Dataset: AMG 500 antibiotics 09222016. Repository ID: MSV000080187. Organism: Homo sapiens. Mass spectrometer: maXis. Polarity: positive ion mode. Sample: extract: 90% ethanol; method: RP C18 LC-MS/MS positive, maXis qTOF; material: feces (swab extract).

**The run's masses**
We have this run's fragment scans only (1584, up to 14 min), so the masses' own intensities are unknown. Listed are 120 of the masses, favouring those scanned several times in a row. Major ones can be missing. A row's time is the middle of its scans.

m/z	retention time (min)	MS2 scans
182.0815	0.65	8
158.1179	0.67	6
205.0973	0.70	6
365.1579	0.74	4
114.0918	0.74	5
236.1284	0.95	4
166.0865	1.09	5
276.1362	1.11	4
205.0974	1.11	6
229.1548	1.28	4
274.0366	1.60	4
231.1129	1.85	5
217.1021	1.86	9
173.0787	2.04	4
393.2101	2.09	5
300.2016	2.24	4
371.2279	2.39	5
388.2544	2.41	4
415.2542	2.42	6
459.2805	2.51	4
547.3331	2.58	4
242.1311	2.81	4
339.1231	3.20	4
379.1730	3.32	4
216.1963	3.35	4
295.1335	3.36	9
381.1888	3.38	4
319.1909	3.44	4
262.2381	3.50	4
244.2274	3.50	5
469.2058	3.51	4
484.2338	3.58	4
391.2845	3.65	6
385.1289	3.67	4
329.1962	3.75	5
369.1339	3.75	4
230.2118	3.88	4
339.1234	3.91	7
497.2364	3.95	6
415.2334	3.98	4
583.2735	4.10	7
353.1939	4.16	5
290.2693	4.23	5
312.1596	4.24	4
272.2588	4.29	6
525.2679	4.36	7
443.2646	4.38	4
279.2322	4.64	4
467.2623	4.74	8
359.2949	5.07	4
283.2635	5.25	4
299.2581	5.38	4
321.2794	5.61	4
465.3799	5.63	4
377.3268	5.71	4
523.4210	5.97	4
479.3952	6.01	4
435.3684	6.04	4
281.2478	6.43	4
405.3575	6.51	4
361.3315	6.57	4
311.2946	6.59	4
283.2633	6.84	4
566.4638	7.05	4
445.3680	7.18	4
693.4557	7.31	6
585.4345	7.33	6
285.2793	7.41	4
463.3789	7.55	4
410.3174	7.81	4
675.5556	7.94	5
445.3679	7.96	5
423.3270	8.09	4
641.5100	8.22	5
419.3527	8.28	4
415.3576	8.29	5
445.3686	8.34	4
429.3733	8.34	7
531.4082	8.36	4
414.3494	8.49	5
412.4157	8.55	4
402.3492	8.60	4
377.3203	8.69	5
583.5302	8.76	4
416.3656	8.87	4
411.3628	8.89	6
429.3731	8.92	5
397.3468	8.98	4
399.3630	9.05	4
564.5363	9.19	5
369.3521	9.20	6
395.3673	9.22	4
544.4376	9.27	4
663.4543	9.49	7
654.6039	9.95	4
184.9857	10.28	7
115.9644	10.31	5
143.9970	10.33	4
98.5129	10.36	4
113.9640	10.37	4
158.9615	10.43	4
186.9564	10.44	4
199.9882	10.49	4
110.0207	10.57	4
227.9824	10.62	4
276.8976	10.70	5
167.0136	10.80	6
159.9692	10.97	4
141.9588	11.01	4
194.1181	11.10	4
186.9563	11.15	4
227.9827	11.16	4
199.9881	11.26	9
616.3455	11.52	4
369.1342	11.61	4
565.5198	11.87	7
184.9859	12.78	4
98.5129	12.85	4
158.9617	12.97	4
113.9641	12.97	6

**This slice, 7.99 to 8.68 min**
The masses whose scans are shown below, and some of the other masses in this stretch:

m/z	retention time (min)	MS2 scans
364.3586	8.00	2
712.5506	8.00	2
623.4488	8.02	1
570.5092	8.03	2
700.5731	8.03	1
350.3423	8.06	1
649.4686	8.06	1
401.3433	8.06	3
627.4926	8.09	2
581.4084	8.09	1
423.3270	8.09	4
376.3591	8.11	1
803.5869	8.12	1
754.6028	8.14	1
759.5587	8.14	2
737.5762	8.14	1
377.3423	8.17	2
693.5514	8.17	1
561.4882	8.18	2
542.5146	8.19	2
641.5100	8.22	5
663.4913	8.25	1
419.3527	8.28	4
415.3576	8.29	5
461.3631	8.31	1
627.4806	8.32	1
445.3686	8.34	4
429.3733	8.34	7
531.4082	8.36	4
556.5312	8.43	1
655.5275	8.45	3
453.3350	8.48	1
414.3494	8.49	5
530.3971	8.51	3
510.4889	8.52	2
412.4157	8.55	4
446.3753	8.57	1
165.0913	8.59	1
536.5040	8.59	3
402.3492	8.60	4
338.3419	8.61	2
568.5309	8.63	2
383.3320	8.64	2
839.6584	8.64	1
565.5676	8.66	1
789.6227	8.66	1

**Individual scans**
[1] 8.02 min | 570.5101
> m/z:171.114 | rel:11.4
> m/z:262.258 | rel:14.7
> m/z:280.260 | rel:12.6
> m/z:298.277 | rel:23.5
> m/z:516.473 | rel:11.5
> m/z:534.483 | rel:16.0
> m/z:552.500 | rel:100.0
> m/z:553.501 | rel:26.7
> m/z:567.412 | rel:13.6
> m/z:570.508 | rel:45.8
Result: Probably Cer 34:1;O4, C34H67NO5, as [M+H]+.

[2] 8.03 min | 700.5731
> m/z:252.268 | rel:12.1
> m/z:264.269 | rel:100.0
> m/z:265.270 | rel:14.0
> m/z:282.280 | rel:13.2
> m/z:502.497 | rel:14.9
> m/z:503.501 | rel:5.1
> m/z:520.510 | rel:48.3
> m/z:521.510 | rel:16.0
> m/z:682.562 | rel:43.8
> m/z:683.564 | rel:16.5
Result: [M+H]+ of HexCer 18:1;O2/16:0, C40H77NO8 (rule-based lipid annotation).
Annotated peaks: 252.268: C17H34N+; 264.269: C18H34N+; 282.280: C18H36NO+; 520.510: C34H66NO2+; 682.562: C40H76NO7+ loss of H2O

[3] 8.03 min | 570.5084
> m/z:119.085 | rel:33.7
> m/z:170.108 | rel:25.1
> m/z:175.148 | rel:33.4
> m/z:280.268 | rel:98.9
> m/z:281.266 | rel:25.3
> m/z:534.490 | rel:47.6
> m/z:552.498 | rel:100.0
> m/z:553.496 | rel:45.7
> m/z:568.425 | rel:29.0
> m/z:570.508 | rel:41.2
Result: Ion formula probably C34H68NO5+.

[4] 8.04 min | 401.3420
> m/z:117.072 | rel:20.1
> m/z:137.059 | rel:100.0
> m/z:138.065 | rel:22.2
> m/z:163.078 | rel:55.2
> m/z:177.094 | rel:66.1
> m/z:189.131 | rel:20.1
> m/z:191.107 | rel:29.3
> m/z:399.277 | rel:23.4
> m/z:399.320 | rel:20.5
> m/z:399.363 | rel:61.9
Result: Likely formula C27H44O2 ([M+H]+, ion C27H45O2+). Some main peaks are unassigned, so the spectrum may be mixed.

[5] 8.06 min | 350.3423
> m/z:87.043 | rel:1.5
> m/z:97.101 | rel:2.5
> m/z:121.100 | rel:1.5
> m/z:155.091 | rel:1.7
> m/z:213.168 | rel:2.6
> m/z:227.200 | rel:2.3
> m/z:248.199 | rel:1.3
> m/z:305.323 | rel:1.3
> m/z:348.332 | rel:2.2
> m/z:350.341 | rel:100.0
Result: Low-mass fragments fit 97.101 C7H13+. No formula scored well. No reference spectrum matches.

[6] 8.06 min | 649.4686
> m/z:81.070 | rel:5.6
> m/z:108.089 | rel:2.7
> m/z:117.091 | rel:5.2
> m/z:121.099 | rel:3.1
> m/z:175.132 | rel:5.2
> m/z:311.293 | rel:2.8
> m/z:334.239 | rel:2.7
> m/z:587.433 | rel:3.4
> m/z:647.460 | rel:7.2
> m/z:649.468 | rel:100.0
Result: Low-mass fragments fit 117.091 C6H13O2+, 81.070 C6H9+. No formula scored well. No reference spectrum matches.

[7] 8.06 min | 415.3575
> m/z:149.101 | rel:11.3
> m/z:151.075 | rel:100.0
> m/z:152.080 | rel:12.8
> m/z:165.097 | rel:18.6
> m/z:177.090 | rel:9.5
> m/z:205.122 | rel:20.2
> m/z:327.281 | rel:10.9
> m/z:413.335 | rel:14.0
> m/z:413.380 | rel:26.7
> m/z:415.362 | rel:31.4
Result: Ion formula probably C28H47O2+. Class: Prenol lipids.
Annotated peaks: 151.075: C9H11O2+; 205.122: C13H17O2+; 415.362: C28H47O2+ precursor
Possible structures for C28H46O2 [M+H]+ (probability): CC(C)=CCCC(C)CCCC(C)CCCC1(C)CCc2cc(O)c(C)c(C)c2O1: 14%; CC(=CCCC1(C)CCc2cc(O)c(C)c(C)c2O1)CCCC(C)CCCC(C)C: 13%; CC(=CCCC(C)CCCC1(C)CCc2cc(O)c(C)c(C)c2O1)CCCC(C)C: 12%; CC(C)=CCCC(C)CCCC(C)CCCC1(C)CCc2c(C)c(O)cc(C)c2O1: 9%; CC(=CCCC(C)CCCC1(C)CCc2c(C)c(O)cc(C)c2O1)CCCC(C)C: 9%; something else: 43%

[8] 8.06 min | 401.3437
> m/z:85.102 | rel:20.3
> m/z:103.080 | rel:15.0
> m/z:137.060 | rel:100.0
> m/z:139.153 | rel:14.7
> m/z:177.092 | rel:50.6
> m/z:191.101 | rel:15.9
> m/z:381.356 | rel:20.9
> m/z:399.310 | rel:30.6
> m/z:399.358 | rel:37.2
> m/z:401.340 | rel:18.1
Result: Low-mass fragments fit 137.060 C8H9O2+, 85.102 C6H13+. No formula scored well. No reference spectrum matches.

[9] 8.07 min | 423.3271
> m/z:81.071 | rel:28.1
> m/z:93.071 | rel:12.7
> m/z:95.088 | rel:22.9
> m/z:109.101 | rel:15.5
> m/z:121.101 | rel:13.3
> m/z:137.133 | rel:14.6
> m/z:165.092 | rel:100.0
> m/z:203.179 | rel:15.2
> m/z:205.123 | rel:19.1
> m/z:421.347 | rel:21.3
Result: The ion is C29H43O2+. This scan alone may not settle the call.
Annotated peaks: 109.101: C8H13+; 121.101: C9H13+; 137.133: C10H17+; 165.092: C10H13O2+; 203.179: C15H23+; 205.123: C13H17O2+

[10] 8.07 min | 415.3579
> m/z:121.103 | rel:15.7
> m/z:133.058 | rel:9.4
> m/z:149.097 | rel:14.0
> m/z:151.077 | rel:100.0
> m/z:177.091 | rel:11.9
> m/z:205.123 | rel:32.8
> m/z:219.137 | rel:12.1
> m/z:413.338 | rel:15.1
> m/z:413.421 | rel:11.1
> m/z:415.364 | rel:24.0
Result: Ion formula probably C28H47O2+. This scan alone may not settle the call.

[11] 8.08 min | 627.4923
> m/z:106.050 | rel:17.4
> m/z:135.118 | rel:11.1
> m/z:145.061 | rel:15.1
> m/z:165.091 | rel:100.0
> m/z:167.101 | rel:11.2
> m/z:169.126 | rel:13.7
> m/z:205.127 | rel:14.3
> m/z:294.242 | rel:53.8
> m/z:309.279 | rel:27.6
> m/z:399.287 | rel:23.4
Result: Low-mass fragments fit 165.091 C10H13O2+, 145.061 C5H9N2O3+, 106.050 C3H8NO3+. No formula scored well. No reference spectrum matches.

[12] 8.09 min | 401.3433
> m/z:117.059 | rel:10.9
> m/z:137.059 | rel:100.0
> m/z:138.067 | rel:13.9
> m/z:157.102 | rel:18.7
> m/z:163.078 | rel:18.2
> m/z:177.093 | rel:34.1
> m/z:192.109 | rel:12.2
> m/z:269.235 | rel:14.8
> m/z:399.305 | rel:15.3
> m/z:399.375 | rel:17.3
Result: Ion formula probably C27H45O2+. This scan alone may not settle the call.
Annotated peaks: 137.059: C8H9O2+; 138.067: C8H10O2+•; 157.102: C12H13+
Possible structures for C27H44O2 [M+H]+ (probability): CC(=CCCC(C)CCCC1(C)CCc2cc(O)cc(C)c2O1)CCCC(C)C: 16%; CC(=CCCC1(C)CCc2cc(O)cc(C)c2O1)CCCC(C)CCCC(C)C: 10%; 2,8-dimethyl-2-(4,8,12-trimethyltridecyl)chromen-6-ol, Cc1cc(O)cc2c1OC(C)(CCCC(C)CCCC(C)CCCC(C)C)C=C2: 8%; CC(C)=CCCC(C)CCCC(C)CCCC1(C)CCc2cc(O)cc(C)c2O1: 4%; something else: 62%

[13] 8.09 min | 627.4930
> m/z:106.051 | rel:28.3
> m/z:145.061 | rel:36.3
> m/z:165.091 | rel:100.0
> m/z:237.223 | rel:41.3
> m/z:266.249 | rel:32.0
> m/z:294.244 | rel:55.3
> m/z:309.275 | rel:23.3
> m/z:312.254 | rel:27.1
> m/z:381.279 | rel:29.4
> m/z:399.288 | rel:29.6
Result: Low-mass fragments fit 165.091 C10H13O2+, 145.061 C5H9N2O3+. No formula scored well. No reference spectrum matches.

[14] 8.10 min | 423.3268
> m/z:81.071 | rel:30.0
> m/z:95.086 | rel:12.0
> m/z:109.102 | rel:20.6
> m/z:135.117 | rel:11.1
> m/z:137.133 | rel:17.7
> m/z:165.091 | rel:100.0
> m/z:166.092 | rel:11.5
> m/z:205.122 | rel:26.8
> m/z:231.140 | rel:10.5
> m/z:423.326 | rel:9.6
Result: The ion is C29H43O2+.
Annotated peaks: 95.086: C7H11+; 109.102: C8H13+; 135.117: C10H15+; 137.133: C10H17+; 165.091: C10H13O2+; 205.122: C13H17O2+; 423.326: C29H43O2+ precursor

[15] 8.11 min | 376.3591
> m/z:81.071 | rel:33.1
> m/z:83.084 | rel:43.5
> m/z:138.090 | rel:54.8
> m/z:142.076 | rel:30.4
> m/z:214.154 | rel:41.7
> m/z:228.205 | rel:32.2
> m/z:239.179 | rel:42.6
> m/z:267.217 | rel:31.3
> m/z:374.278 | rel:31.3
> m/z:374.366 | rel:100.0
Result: No formula scored well. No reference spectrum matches.

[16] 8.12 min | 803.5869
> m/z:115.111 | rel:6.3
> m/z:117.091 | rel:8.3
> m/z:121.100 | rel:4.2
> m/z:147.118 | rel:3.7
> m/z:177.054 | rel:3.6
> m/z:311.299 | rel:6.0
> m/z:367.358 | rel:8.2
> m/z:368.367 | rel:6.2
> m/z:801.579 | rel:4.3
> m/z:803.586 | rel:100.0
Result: Ion formula probably C42H84NaO12+. This ion alone may not settle the call.

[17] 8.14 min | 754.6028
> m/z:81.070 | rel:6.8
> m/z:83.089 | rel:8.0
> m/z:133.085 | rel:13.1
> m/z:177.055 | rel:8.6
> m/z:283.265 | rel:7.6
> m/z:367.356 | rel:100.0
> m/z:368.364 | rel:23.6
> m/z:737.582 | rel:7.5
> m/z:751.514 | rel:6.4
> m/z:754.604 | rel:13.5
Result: The ion is C40H84NO11+. This scan alone may not settle the call.

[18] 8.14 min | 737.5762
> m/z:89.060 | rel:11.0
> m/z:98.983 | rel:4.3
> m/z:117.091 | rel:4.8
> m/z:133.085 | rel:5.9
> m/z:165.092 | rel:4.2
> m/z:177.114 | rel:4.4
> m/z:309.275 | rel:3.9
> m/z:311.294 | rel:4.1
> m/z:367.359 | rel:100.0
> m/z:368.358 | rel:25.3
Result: Ion formula probably C40H81O11+. This ion alone may not settle the call.
Annotated peaks: 117.091: C6H13O2+; 165.092: C10H13O2+; 367.359: C24H47O2+

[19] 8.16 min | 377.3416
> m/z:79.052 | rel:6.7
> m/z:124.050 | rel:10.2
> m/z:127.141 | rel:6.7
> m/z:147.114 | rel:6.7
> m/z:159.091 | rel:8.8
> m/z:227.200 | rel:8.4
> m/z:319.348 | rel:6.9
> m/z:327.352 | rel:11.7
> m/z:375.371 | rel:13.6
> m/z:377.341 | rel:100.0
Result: Ion formula probably C25H45O2+. This scan alone may not settle the call.

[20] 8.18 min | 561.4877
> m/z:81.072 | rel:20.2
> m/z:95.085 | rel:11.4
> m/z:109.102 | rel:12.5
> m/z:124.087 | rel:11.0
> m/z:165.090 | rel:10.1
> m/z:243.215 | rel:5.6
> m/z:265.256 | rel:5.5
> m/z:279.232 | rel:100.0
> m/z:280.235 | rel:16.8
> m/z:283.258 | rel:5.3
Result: Ion formula probably C36H65O4+.
Annotated peaks: 95.085: C7H11+; 109.102: C8H13+; 279.232: C18H31O2+

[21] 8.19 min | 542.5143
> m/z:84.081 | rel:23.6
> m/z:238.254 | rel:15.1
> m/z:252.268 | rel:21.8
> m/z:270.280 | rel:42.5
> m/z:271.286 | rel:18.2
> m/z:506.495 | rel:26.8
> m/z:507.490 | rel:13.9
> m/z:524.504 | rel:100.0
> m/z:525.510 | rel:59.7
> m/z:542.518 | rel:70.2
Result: Likely formula C33H67NO4 ([M+H]+, ion C33H68NO4+). Class: Sphingolipids.
Annotated peaks: 84.081: C5H10N+; 238.254: C16H32N+; 270.280: C17H36NO+; 506.495: C33H64NO2+ loss of 2 H2O; 524.504: C33H66NO3+ loss of H2O; 542.518: C33H68NO4+ precursor

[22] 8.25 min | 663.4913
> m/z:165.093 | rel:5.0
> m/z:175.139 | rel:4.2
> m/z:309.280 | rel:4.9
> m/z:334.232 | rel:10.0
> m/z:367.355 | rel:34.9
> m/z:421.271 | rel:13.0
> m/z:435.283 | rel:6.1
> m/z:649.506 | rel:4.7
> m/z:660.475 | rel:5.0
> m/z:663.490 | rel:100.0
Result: The ion is C36H68N2NaO7+. This ion alone may not settle the call.

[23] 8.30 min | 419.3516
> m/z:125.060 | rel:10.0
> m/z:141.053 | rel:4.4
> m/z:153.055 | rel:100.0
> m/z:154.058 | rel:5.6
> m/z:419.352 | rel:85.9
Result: Likely formula C27H46O3 ([M+H]+, ion C27H47O3+).
Annotated peaks: 125.060: C7H9O2+; 153.055: C8H9O3+; 419.352: C27H47O3+ precursor
Possible structures for C27H46O3 [M+H]+ (probability): CCCCCCCCCCCCCCCCCCCCC1=CC(=O)C=C(OC)C1=O (in silico): 8%; COc1c(O)cc(O)cc1CCC(C)CCCC(C)CCCC(C)CCC=C(C)C: 4%; something else: 88%

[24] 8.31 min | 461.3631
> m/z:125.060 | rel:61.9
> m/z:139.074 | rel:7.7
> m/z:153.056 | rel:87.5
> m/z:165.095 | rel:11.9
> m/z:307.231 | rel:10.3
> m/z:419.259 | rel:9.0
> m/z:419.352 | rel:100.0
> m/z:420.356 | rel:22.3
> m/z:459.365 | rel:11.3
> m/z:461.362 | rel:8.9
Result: The ion is C29H49O4+.
Annotated peaks: 125.060: C7H9O2+; 419.352: C27H47O3+ loss of C2H2O; 461.362: C29H49O4+ precursor

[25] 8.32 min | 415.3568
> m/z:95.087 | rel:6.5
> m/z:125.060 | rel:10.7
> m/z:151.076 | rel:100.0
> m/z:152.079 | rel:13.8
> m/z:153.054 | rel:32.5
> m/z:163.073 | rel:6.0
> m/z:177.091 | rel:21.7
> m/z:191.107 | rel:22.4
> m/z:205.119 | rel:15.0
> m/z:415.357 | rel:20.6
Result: Ion formula probably C28H47O2+.
Annotated peaks: 125.060: C7H9O2+; 151.076: C9H11O2+; 177.091: C11H13O2+; 191.107: C12H15O2+; 415.357: C28H47O2+ precursor
Possible structures for C28H46O2 [M+H]+ (probability): CC(C)=CCCC(C)CCCC(C)CCCC1(C)CCc2c(C)c(O)cc(C)c2O1: 19%; CC(C)=CCCC(C)CCCC(C)CCCC1(C)CCc2cc(O)c(C)c(C)c2O1: 18%; something else: 63%

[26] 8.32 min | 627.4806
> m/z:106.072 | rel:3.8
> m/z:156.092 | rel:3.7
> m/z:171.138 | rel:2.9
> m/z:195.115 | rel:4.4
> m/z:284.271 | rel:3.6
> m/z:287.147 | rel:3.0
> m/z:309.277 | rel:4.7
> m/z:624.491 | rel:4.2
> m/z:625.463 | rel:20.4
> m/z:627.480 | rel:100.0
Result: The ion is C34H68NaO8+. This ion alone may not settle the call.

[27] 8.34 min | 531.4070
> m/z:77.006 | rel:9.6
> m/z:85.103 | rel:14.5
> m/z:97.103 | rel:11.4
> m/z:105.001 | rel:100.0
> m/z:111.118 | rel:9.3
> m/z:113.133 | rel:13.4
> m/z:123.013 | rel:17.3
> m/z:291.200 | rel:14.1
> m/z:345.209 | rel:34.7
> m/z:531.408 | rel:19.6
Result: Likely formula C30H58O5S ([M+H]+, ion C30H59O5S+). Class: Carboxylic acids and derivatives.
Annotated peaks: 77.006: C2H5OS+; 105.001: C3H5O2S+; 113.133: C8H17+; 291.200: C15H31O3S+; 531.408: C30H59O5S+ precursor
Possible structures for C30H58O5S [M+H]+ (probability): Didodecyl 3,3'-sulphinylbispropionate, CCCCCCCCCCCCOC(=O)CC[S+]([O-])CCC(=O)OCCCCCCCCCCCC: 21%; CCCCCCCCCCCCOC(=O)CCSCCC(=O)OCCCCCCC(O)CCCCC: 12%; something else: 67%

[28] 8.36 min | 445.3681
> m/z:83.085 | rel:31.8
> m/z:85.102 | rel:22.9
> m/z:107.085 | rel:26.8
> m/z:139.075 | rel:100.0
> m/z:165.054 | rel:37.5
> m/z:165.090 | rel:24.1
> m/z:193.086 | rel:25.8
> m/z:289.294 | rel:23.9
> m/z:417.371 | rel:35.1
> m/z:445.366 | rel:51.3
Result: The ion is C29H49O3+.
Annotated peaks: 83.085: C6H11+; 85.102: C6H13+; 107.085: C8H11+; 139.075: C8H11O2+; 165.054: C9H9O3+; 165.090: C10H13O2+; 193.086: C11H13O3+; 445.366: C29H49O3+ precursor

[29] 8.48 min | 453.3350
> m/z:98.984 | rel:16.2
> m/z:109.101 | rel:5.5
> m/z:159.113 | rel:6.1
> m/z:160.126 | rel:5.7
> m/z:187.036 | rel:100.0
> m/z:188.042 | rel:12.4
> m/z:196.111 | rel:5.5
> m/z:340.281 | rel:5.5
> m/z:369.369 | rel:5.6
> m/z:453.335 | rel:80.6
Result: Low-mass fragments fit 159.113 C7H15N2O2+, 109.101 C8H13+. No formula scored well. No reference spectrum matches.

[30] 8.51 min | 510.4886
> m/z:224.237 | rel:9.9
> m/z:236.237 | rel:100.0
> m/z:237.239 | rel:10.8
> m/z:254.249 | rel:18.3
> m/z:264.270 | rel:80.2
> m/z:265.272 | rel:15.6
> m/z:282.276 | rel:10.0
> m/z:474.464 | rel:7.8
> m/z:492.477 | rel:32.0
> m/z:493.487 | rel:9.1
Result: [M+H]+ of Cer 32:1;O2, C32H63NO3.
Annotated peaks: 224.237: C15H30N+; 236.237: C16H30N+; 254.249: C16H32NO+; 264.270: C18H34N+; 492.477: C32H62NO2+ loss of H2O

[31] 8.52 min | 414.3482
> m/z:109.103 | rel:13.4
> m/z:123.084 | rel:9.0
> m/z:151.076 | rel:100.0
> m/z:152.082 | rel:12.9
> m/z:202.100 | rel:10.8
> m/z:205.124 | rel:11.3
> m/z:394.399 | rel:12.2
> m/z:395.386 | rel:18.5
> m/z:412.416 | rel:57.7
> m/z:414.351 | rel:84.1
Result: Low-mass fragments fit 152.082 C7H10N3O+, 151.076 C9H11O2+. No formula scored well. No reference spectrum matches.

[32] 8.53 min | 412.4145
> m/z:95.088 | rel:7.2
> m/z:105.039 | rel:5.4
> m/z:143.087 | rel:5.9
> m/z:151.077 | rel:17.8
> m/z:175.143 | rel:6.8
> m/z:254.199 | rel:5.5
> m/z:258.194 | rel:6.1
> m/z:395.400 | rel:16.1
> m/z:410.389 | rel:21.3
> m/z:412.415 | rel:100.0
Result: Ion formula probably C26H54NO2+. This scan alone may not settle the call.

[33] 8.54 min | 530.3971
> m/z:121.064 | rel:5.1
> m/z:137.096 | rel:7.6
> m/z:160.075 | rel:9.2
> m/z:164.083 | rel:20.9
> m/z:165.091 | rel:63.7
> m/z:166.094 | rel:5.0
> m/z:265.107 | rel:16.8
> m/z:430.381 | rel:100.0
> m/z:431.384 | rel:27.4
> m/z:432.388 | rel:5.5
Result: Low-mass fragments fit 165.091 C10H13O2+, 137.096 C9H13O+. No formula scored well. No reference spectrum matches.

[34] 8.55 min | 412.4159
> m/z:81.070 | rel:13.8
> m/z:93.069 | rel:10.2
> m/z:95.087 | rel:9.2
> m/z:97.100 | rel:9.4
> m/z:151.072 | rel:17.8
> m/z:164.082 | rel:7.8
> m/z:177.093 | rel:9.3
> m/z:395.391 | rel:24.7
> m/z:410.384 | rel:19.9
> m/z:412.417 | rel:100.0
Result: Ion formula probably C26H54NO2+. This scan alone may not settle the call.

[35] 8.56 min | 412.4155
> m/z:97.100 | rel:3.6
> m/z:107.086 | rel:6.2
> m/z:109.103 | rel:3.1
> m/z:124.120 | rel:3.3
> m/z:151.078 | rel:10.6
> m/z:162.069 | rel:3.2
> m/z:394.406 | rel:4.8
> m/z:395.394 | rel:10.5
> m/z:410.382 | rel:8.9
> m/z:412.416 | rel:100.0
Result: Ion formula probably C26H54NO2+.

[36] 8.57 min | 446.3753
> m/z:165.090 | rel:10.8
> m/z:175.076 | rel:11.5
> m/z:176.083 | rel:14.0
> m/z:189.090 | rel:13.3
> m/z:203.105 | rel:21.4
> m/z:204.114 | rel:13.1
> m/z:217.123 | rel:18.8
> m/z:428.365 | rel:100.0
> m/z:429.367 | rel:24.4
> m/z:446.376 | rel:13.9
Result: Mass differences fit H2O to 428.365. Ranked ion formulas (unconfirmed): C27H48N3O2+ 0.56. If right, neutral C27H47N3O2, [M+H]+. If C27H48N3O2+: fragment formulas: 428.365 C27H46N3O+, 217.123 C14H17O2+, 204.114 C11H14N3O+, 176.083 C9H10N3O+, 175.076 C11H11O2+. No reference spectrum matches.

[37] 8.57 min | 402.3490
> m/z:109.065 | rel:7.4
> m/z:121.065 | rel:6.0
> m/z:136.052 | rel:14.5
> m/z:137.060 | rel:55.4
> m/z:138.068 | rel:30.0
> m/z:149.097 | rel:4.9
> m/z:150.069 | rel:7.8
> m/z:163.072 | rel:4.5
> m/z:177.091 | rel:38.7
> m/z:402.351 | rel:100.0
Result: Low-mass fragments fit 149.097 C10H13O+, 121.065 C8H9O+, 109.065 C7H9O+. No formula scored well. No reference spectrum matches.

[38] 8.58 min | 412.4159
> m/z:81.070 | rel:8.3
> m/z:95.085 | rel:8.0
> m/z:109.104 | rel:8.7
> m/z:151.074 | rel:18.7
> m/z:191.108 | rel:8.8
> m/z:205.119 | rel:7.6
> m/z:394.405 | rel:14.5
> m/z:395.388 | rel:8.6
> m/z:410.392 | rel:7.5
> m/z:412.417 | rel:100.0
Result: Ion formula probably C26H54NO2+. This scan alone may not settle the call.

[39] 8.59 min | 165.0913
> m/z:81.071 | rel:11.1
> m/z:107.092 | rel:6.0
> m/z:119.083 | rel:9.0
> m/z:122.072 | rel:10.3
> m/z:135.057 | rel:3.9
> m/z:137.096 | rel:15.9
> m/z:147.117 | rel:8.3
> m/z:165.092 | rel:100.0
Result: Likely formula C10H12O2 ([M+H]+, ion C10H13O2+).
Annotated peaks: 81.071: C6H9+ loss of C4H4O2; 122.072: C8H10O+•; 137.096: C9H13O+ loss of CO; 165.092: C10H13O2+ precursor
Possible structures for C10H12O2 [M+H]+ (probability): C=C1C2C=CC(O2)C1C(=O)CC: 22%; (2,3,5-trimethylphenyl) formate, Cc1cc(C)c(C)c(OC=O)c1: 11%; 3-[(E)-3-oxobut-1-enyl]bicyclo[1.1.1]pentane-1-carbaldehyde, CC(=O)C=CC12CC(C=O)(C1)C2: 5%; something else: 62%

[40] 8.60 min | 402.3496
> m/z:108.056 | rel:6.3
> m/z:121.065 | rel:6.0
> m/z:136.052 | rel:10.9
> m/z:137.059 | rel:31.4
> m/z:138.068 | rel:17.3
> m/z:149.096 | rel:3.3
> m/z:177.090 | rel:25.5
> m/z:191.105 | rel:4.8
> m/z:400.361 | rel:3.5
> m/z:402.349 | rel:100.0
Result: Low-mass fragments fit 121.065 C8H9O+, 108.056 C5H6N3+. No formula scored well. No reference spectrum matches.

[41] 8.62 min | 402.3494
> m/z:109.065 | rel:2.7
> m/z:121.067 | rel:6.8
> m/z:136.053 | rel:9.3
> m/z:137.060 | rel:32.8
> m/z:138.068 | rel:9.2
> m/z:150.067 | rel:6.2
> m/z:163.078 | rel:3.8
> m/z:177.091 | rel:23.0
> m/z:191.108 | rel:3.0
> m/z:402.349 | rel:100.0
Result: Low-mass fragments fit 137.060 C8H9O2+, 109.065 C7H9O+. No formula scored well. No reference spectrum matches.

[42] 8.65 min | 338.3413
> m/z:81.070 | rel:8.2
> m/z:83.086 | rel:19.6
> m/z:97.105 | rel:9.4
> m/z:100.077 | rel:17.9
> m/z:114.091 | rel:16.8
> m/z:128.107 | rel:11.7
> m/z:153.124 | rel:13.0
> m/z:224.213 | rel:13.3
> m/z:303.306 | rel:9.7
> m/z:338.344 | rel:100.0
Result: A weak lead: FA 22:1 amide, C22H43NO, [M+H]+.
Annotated peaks: 81.070: C6H9+; 83.086: C6H11+; 100.077: C5H10NO+; 114.091: C6H12NO+; 128.107: C7H14NO+; 338.344: C22H44NO+ precursor

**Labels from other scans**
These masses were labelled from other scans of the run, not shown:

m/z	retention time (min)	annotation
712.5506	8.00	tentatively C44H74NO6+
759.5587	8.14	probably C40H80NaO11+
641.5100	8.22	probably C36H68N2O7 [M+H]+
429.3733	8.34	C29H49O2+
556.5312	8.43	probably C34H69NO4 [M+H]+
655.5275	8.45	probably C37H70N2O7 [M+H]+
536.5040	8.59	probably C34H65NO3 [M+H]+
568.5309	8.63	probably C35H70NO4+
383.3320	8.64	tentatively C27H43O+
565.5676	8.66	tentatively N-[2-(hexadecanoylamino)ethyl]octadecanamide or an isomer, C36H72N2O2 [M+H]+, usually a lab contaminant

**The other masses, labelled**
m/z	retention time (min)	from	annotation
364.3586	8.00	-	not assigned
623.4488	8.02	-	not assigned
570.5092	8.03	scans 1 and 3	likely Cer 34:1;O4, C34H67NO5 [M+H]+
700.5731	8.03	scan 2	HexCer 18:1;O2/16:0, C40H77NO8 [M+H]+
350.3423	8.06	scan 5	not assigned
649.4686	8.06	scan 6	not assigned
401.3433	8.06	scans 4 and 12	probably C27H44O2 [M+H]+ (the spectrum may be mixed)
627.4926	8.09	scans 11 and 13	not assigned
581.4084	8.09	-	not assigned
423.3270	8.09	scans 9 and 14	probably C29H43O2+
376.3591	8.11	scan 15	not assigned
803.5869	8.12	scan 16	tentatively C42H84NaO12+
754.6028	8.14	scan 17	probably C40H84NO11+
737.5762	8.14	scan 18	tentatively C40H81O11+
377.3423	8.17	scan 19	tentatively C25H45O2+
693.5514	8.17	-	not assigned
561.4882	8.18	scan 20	tentatively C36H65O4+
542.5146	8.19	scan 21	probably C33H67NO4 [M+H]+
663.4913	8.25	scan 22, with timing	probably [M+Na]+ of the molecule that gives 641.5100 (C36H68N2O7)
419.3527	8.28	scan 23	probably C27H46O3 [M+H]+
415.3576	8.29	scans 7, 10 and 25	tentatively C28H47O2+
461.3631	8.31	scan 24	C29H49O4+
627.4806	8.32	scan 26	probably C34H68NaO8+
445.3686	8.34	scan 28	C29H49O3+
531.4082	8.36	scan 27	probably C30H58O5S [M+H]+
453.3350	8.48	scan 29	not assigned
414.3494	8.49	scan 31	not assigned
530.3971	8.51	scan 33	not assigned
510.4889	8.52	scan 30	Cer 32:1;O2, C32H63NO3 [M+H]+
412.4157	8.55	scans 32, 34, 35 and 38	tentatively C26H54NO2+
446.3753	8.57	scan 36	not assigned
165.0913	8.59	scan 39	probably C10H12O2 [M+H]+
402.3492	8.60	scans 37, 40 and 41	not assigned
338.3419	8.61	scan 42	tentatively FA 22:1 amide, C22H43NO [M+H]+, usually a lab contaminant
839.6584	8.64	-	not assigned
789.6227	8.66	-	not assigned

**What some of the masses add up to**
- At 8.22 min, 2 masses probably come from one molecule, C36H68N2O7: 641.5100 [M+H]+ and 663.4913 [M+Na]+.